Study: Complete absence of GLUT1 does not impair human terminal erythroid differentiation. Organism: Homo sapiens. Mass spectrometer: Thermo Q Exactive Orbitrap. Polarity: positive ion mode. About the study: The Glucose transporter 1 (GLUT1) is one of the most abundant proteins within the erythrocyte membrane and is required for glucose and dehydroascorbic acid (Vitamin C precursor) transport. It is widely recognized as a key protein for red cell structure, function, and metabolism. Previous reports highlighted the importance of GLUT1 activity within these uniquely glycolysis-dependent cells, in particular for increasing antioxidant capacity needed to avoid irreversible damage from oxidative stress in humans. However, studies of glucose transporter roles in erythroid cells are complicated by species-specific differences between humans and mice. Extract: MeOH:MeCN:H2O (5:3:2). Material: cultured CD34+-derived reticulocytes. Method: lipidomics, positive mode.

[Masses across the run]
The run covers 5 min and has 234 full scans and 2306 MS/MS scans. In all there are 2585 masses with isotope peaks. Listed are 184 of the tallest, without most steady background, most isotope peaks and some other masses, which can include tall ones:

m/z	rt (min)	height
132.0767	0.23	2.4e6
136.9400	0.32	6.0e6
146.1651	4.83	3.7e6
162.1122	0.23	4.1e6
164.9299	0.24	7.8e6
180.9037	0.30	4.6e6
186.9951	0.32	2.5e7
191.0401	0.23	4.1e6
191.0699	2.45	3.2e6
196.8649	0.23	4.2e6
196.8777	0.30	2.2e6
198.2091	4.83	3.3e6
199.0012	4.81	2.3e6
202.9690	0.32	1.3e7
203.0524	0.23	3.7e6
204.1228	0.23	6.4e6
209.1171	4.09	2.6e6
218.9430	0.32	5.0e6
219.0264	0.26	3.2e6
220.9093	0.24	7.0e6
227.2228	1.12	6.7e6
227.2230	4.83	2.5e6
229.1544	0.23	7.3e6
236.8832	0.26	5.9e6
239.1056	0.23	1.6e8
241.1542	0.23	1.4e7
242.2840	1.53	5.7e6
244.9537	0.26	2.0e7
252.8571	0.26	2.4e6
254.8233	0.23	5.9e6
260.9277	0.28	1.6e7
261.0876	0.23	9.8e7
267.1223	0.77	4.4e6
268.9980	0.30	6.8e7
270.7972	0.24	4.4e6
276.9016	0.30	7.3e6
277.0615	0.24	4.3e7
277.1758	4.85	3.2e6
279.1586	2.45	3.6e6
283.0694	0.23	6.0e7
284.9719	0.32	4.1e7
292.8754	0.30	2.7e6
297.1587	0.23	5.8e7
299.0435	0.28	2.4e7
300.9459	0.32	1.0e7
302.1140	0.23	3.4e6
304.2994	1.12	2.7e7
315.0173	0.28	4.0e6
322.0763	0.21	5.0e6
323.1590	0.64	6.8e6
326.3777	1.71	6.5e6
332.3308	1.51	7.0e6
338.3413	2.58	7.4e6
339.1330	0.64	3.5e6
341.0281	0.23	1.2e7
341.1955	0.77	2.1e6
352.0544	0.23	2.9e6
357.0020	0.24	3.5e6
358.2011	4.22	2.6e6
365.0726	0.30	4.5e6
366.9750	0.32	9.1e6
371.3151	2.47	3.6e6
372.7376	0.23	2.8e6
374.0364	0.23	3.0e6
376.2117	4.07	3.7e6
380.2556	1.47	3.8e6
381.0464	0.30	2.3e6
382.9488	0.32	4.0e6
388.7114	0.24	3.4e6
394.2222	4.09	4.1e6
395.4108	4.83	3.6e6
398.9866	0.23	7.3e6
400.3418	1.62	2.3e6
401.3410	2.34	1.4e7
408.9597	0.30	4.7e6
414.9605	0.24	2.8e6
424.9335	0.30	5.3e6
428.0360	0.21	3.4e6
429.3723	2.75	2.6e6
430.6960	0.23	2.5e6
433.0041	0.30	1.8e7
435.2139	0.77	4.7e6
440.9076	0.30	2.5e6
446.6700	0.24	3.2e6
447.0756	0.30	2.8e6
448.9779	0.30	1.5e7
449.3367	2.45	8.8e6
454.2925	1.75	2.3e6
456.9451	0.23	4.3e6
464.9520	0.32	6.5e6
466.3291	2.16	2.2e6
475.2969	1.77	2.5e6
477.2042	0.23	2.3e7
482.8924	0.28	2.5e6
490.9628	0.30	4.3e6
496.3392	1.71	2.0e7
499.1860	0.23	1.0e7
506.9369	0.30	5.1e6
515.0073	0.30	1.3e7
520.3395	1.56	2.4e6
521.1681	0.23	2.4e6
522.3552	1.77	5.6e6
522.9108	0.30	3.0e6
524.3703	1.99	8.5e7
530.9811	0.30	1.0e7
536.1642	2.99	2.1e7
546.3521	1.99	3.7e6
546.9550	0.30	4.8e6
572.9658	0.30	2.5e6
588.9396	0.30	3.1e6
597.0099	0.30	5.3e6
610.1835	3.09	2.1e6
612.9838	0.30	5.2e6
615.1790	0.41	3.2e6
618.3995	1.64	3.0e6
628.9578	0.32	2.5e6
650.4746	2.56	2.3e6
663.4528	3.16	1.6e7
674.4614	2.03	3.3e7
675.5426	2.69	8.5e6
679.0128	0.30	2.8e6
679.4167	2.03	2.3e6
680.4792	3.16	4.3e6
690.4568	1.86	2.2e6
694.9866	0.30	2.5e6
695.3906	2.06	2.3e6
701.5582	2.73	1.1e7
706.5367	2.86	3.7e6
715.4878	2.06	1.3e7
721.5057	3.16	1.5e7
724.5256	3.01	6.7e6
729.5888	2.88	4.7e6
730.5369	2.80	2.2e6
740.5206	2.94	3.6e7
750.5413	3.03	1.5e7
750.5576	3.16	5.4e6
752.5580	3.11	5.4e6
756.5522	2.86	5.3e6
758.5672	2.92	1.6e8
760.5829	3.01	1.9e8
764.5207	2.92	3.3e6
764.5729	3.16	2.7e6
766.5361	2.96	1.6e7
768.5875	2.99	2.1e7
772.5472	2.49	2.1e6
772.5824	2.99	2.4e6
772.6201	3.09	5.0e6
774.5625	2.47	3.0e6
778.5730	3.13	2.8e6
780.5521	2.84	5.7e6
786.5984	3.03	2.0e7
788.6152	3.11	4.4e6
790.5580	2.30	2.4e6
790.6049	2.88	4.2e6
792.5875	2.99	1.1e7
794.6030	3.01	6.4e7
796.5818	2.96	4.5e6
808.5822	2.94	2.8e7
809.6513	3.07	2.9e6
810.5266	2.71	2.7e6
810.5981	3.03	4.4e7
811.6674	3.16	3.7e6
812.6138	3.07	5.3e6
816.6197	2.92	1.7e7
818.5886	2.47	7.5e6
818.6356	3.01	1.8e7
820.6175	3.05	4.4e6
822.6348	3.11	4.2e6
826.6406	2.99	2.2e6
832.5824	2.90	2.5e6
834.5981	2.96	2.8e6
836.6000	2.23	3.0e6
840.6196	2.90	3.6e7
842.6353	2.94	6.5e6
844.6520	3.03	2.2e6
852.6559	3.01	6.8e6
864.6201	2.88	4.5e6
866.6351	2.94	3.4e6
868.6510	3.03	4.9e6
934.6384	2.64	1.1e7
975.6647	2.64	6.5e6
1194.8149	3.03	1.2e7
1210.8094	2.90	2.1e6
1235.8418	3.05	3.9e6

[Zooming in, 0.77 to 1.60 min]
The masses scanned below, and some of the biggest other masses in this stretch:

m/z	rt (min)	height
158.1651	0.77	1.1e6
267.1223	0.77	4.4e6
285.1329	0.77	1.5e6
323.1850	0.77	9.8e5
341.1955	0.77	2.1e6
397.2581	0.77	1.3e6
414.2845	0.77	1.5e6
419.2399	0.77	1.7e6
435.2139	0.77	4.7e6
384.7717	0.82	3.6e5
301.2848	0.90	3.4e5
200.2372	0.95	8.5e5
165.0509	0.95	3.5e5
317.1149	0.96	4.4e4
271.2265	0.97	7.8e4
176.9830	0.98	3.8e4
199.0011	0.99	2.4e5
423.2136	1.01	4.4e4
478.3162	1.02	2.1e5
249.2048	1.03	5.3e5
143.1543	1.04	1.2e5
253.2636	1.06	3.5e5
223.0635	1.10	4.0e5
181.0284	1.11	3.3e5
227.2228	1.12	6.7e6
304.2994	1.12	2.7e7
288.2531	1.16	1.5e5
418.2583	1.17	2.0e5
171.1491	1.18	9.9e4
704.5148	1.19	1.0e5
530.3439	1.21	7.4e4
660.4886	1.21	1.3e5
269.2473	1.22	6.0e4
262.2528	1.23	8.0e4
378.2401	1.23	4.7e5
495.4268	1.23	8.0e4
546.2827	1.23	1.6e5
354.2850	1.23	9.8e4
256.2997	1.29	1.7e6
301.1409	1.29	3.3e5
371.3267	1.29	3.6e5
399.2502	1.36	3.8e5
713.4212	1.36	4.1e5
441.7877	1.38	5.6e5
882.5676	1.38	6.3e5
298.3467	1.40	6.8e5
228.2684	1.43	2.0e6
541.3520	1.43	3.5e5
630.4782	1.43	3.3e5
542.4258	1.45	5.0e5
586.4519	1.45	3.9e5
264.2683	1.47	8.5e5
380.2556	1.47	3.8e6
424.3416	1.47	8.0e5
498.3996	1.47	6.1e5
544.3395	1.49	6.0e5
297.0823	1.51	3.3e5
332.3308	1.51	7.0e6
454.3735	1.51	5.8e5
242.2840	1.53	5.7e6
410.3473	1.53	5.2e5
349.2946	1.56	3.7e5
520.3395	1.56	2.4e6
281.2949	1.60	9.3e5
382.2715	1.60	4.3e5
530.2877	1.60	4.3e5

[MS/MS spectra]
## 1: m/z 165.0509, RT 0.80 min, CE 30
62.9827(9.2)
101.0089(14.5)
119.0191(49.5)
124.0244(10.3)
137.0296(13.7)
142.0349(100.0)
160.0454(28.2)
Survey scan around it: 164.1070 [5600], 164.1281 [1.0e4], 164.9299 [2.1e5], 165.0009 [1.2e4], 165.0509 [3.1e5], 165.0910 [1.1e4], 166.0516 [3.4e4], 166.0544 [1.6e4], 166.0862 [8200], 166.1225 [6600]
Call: Reads as magnesium adduct ion (MgC6H9N2O2+).

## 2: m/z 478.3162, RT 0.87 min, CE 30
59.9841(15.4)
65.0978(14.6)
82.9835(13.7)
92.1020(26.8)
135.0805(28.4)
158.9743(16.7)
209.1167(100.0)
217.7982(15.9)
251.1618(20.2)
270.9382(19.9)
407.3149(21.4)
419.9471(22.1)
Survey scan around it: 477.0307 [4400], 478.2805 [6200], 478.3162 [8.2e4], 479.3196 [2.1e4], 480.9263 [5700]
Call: Ion formula probably C27H44NO6+. This scan alone may not settle the call.

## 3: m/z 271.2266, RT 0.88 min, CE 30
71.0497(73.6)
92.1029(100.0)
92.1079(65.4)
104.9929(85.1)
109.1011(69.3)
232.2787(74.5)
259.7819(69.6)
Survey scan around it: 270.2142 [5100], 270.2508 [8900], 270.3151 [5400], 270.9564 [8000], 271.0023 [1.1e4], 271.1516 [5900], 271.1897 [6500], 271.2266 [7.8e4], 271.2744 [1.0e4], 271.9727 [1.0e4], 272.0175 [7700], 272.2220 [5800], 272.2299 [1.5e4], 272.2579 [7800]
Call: Composition C16H31O3+; not identified further. This scan alone may not settle the call. Some main peaks are unassigned, so the spectrum may be mixed.

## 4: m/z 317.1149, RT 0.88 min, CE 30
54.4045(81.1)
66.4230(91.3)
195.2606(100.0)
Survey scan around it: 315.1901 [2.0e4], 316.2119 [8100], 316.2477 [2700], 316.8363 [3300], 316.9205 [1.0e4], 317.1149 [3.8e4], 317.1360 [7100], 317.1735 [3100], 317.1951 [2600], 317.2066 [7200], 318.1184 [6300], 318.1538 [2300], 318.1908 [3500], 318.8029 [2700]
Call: Composition C16H22KO4+; not identified further. Another ion of the same compound would help confirm this. Some main peaks are unassigned, so the spectrum may be mixed.

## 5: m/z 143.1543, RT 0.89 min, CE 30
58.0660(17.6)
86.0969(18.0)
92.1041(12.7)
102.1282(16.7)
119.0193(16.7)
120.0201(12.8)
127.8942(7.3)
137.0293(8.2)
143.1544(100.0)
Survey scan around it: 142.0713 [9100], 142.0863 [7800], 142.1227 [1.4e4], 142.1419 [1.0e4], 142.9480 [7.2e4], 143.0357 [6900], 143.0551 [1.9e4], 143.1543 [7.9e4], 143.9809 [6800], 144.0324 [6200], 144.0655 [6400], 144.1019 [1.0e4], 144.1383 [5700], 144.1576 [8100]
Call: Ion formula probably C8H19N2+. The spectrum may be mixed.

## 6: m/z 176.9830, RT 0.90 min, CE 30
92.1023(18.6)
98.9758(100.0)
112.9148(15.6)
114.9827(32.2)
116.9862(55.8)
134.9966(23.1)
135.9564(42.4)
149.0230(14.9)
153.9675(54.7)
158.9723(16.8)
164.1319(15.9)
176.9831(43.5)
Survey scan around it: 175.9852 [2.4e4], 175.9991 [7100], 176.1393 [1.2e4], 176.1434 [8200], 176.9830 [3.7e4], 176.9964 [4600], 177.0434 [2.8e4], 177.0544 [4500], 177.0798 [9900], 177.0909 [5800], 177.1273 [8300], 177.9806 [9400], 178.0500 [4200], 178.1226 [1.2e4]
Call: Reads as inorganic or metal-containing ion. The spectrum may be mixed.

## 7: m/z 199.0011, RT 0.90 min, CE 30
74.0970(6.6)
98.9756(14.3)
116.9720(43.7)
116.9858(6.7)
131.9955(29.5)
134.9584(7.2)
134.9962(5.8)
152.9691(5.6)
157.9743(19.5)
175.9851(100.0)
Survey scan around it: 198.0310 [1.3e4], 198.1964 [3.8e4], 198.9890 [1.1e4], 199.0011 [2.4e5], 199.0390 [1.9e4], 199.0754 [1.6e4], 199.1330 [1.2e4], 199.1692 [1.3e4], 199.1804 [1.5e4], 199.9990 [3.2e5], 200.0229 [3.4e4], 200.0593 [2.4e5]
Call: Reads as inorganic or metal-containing ion.

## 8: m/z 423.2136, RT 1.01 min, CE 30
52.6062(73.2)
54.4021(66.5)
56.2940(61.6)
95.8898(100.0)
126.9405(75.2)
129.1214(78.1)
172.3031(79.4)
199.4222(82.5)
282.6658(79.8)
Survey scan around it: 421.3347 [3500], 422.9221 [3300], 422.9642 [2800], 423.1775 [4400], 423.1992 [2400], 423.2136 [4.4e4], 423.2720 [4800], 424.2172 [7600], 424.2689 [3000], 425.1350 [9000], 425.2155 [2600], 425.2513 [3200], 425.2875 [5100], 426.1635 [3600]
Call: Composition C24H32NaO5+; not identified further. Another ion of the same compound would help confirm this. Some main peaks are unassigned, so the spectrum may be mixed.

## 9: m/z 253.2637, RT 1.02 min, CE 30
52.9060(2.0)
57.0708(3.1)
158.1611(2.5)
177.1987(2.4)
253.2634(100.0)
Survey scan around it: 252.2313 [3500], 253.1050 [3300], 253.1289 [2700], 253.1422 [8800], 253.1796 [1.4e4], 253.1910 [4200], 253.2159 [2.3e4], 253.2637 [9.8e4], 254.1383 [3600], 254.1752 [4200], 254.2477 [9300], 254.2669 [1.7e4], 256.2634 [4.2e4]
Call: Ion formula probably C16H33N2+.

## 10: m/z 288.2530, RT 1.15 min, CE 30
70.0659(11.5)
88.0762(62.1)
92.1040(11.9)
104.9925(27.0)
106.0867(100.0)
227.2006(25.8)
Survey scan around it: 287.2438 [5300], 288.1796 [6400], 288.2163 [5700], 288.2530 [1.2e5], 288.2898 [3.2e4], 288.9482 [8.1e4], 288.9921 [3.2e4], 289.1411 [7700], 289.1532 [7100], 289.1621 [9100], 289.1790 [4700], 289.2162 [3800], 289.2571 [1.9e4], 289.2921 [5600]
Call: Lauryl diethanolamide, CCCCCCCCCCCC(=O)N(CCO)CCO or a close isomer (C16H33NO3, [M+H]+). Likely class: Fatty Acyls.
Ranked candidates for C16H33NO3 [M+H]+: Lauryl diethanolamide, CCCCCCCCCCCC(=O)N(CCO)CCO 16% | other 84%
Assigned peaks: 227.2006: C14H27O2+ | 106.0867: C4H12NO2+ | 88.0762: C4H10NO+ | 70.0659: C4H8N+

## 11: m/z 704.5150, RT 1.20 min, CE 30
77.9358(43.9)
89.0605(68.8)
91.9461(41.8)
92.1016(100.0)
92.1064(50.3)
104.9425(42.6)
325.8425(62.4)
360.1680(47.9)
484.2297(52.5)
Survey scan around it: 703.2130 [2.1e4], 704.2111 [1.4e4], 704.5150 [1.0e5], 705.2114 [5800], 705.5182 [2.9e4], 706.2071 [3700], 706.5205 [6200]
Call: Ion formula probably C34H74NO13+. This scan alone may not settle the call. Some main peaks are unassigned, so the spectrum may be mixed.

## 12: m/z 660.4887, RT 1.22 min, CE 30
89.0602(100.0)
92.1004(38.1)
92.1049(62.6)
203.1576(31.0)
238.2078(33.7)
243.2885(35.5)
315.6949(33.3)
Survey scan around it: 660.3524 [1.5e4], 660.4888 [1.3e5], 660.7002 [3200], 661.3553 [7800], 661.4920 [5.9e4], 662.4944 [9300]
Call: Composition C32H70NO12+; not identified further. This scan alone may not settle the call. Some main peaks are unassigned, so the spectrum may be mixed.

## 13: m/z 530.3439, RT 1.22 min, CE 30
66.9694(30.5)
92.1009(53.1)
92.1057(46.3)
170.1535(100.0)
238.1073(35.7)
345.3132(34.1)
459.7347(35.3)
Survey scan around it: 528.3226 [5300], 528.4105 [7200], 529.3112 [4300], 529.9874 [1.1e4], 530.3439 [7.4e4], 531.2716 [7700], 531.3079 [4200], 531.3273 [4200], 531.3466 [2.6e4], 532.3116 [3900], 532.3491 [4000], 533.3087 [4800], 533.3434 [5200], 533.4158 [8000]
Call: Ion formula probably C26H53KNO7+. Another ion of the same compound would help confirm this.

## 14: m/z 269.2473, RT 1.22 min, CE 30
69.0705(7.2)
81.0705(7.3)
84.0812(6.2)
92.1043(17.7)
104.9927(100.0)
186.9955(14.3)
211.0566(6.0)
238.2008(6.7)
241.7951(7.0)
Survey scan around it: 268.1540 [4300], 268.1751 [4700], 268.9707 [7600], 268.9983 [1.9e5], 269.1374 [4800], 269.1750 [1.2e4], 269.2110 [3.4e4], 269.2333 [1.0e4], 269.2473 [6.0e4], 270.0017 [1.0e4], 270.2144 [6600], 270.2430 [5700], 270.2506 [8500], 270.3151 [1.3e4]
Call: Unassigned. The spectrum may be mixed.

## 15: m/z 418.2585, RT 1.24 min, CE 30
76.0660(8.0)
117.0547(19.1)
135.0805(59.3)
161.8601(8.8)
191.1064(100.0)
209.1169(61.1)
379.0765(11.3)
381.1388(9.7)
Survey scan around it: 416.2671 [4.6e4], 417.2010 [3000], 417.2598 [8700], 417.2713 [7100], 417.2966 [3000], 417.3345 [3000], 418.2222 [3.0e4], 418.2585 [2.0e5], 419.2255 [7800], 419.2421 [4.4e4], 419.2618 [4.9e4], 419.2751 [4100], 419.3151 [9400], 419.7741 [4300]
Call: Ion C24H36NO5+, likely [M+NH4]+ of C24H32O5; structure open.
Ranked candidates for C24H32O5 [M+NH4]+: CCCOCC(O)COc1ccc(C(C)(C)c2ccc(OCC3CO3)cc2)cc1 27% | CC(C)OCC(O)COc1ccc(C(C)(C)c2ccc(OCC3CO3)cc2)cc1 (in silico) 16% | other 57%
Assigned peaks: 191.1064: C12H15O2+ | 135.0805: C9H11O+ | 117.0547: C5H9O3+

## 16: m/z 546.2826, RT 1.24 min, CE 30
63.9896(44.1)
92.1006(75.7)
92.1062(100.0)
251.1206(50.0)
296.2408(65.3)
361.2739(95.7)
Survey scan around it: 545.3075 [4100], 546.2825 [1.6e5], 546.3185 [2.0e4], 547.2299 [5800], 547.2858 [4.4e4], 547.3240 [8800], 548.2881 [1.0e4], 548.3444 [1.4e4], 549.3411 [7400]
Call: Ion formula probably C26H45NO9P+. Some main peaks are unassigned, so the spectrum may be mixed.

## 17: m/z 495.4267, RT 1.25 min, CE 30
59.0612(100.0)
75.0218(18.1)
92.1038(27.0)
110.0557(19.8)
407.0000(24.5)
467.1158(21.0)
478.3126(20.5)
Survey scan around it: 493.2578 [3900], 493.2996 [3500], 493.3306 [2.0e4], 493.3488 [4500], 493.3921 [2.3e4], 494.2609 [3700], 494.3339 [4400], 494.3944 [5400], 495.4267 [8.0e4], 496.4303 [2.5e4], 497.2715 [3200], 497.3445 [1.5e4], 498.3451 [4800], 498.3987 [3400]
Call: Formula candidates: C28H55N4O3+ 0.11.

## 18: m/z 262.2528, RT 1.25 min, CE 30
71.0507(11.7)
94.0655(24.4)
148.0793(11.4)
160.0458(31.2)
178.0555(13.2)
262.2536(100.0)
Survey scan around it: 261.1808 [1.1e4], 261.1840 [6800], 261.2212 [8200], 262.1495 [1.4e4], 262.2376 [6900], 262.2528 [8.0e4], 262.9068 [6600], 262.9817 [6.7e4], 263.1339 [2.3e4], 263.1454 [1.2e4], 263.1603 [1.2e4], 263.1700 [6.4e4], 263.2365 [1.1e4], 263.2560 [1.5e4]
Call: Composition C18H32N+; not identified further. This scan alone may not settle the call.

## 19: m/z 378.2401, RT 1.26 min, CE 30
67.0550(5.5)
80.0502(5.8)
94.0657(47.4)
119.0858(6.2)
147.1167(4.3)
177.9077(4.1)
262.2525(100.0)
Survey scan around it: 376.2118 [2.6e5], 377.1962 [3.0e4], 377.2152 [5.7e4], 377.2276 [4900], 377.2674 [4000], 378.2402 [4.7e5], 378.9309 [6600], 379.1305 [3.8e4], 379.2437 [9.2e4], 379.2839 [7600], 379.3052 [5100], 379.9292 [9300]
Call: Composition C18H37NO5P+; not identified further.

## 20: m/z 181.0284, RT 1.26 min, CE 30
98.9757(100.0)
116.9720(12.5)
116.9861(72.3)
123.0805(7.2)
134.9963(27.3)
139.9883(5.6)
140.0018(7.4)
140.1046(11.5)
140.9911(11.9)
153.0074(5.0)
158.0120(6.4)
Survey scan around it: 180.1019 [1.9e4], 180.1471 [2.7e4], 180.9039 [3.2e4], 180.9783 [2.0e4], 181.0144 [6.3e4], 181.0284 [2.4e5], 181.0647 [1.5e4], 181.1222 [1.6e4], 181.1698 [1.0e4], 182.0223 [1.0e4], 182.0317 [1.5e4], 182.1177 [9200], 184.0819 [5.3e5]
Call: Reads as inorganic or metal-containing ion.

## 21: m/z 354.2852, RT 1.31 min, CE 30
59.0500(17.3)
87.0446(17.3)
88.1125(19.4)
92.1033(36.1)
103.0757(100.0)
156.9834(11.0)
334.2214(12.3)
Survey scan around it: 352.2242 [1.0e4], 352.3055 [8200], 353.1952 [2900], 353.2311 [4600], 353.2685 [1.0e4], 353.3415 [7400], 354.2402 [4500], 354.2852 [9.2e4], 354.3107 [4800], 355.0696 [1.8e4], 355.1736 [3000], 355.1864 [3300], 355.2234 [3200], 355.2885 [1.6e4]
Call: Ion formula probably C17H40NO6+. This scan alone may not settle the call.
Ranked candidates for C17H36O6 [M+NH4]+: CCCCCCOCCOCCOCCOCCOCCOC 14% | other 86%
Assigned peaks: 103.0757: C5H11O2+ | 87.0446: C4H7O2+ | 59.0500: C3H7O+

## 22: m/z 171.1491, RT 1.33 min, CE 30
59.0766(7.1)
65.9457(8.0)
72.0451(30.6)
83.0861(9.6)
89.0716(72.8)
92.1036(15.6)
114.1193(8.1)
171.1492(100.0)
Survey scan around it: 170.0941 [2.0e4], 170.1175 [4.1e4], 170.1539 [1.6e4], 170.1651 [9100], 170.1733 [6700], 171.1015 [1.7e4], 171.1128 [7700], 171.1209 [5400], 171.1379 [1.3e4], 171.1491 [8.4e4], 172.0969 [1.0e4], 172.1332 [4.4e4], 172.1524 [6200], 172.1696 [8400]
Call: Ion C9H19N2O+, likely [M+H]+ of C9H18N2O; structure open.
Ranked candidates for C9H18N2O [M+H]+: 3-Cyclohexyl-1,1-dimethylurea, CN(C)C(=O)NC1CCCCC1 13% | other 87%
Assigned peaks: 171.1492: C9H19N2O+ (precursor) | 89.0716: C3H9N2O+ | 83.0861: C6H11+ | 72.0451: C3H6NO+

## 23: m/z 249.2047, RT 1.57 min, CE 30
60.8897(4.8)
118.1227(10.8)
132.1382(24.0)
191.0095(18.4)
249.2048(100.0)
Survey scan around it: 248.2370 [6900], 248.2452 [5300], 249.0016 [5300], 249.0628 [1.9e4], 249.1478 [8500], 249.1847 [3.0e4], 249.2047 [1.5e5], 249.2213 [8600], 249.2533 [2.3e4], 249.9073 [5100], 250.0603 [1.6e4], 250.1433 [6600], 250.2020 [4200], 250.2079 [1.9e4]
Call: Composition C12H26N4Na+; not identified further. Another ion of the same compound would help confirm this.

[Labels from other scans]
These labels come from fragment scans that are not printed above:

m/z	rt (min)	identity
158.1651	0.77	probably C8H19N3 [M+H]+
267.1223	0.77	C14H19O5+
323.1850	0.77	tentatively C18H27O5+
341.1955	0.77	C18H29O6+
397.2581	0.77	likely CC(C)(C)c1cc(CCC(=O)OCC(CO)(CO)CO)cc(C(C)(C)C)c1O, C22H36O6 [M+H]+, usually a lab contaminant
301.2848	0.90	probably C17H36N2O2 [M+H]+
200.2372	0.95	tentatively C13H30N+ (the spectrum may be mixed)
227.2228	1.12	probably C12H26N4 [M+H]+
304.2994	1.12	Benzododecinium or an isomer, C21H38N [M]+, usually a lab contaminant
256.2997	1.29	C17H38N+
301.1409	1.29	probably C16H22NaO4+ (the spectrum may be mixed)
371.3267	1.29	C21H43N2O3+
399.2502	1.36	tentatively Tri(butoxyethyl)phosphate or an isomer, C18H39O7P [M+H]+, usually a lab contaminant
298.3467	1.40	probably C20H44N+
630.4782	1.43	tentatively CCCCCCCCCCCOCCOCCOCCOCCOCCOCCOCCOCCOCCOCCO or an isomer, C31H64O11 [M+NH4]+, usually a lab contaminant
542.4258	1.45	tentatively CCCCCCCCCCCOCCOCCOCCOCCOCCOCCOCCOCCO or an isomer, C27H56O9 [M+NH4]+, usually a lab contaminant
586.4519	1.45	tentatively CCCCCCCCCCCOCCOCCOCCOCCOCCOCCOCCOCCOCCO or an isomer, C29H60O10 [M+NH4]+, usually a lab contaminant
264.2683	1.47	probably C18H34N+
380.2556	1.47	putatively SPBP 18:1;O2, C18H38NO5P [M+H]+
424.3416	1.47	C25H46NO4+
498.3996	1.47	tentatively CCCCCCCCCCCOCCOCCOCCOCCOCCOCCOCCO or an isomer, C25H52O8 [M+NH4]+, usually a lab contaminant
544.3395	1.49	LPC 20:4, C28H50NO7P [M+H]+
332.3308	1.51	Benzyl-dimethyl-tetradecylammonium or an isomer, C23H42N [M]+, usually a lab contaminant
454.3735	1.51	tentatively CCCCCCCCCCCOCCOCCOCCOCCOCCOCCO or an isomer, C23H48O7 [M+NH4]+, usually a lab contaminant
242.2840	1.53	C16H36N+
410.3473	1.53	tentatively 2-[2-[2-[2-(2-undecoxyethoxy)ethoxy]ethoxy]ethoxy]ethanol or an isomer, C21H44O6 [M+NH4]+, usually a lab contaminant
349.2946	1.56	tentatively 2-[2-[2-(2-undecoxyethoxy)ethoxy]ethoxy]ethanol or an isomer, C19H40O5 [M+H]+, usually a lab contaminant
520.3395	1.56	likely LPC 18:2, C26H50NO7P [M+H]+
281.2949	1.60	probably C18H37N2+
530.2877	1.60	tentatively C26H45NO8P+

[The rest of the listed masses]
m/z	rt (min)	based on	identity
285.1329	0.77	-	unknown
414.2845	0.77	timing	probably [M+NH4]+ of the molecule that gives 397.2581 (C22H36O6), usually a lab contaminant
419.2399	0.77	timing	probably [M+Na]+ of the molecule that gives 397.2581 (C22H36O6), usually a lab contaminant
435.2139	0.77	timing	probably [M+K]+ of the molecule that gives 397.2581 (C22H36O6), usually a lab contaminant
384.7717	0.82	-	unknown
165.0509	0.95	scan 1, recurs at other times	probably a magnesium adduct ion (perhaps background, or a peak's tail)
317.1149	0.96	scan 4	probably C16H22KO4+ (the spectrum may be mixed)
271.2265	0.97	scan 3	probably C16H31O3+ (the spectrum may be mixed)
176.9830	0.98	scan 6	probably an inorganic or metal-containing ion
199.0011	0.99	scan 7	probably an inorganic or metal-containing ion
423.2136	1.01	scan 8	probably C24H32NaO5+ (the spectrum may be mixed)
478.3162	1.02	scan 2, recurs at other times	tentatively C27H44NO6+ (perhaps background, or a peak's tail)
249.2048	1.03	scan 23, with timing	probably [M+Na]+ of the molecule that gives 227.2228 (C12H26N4)
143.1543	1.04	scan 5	tentatively C8H19N2+ (the spectrum may be mixed)
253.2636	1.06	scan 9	tentatively C16H33N2+
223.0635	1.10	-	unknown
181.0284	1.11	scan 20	probably an inorganic or metal-containing ion
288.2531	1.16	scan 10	Lauryl diethanolamide or an isomer, C16H33NO3 [M+H]+, usually a lab contaminant
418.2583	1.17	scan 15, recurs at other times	probably C24H32O5 [M+NH4]+ (perhaps background, or a peak's tail)
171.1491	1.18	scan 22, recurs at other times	probably C9H18N2O [M+H]+ (perhaps background, or a peak's tail)
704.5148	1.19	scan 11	tentatively C34H74NO13+ (the spectrum may be mixed)
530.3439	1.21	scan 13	tentatively C26H53KNO7+
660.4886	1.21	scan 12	probably C32H70NO12+ (the spectrum may be mixed)
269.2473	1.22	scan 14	unknown
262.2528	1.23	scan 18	probably C18H32N+
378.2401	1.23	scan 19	probably C18H37NO5P+
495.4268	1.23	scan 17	unknown
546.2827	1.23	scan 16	tentatively C26H45NO9P+ (the spectrum may be mixed)
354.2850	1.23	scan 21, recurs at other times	tentatively C17H40NO6+ (perhaps background, or a peak's tail)
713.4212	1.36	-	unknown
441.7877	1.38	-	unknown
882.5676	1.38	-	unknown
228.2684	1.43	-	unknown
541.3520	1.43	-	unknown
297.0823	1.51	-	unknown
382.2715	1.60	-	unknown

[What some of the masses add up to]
- At 0.77 min, 4 masses probably come from one molecule, likely CC(C)(C)c1cc(CCC(=O)OCC(CO)(CO)CO)cc(C(C)(C)C)c1O (C22H36O6), usually a lab contaminant: 397.2581 [M+H]+, 419.2399 [M+Na]+, 414.2845 [M+NH4]+ and 435.2139 [M+K]+.
- At 1.12 min, 2 masses probably come from one molecule, C12H26N4: 227.2228 [M+H]+ and 249.2048 [M+Na]+.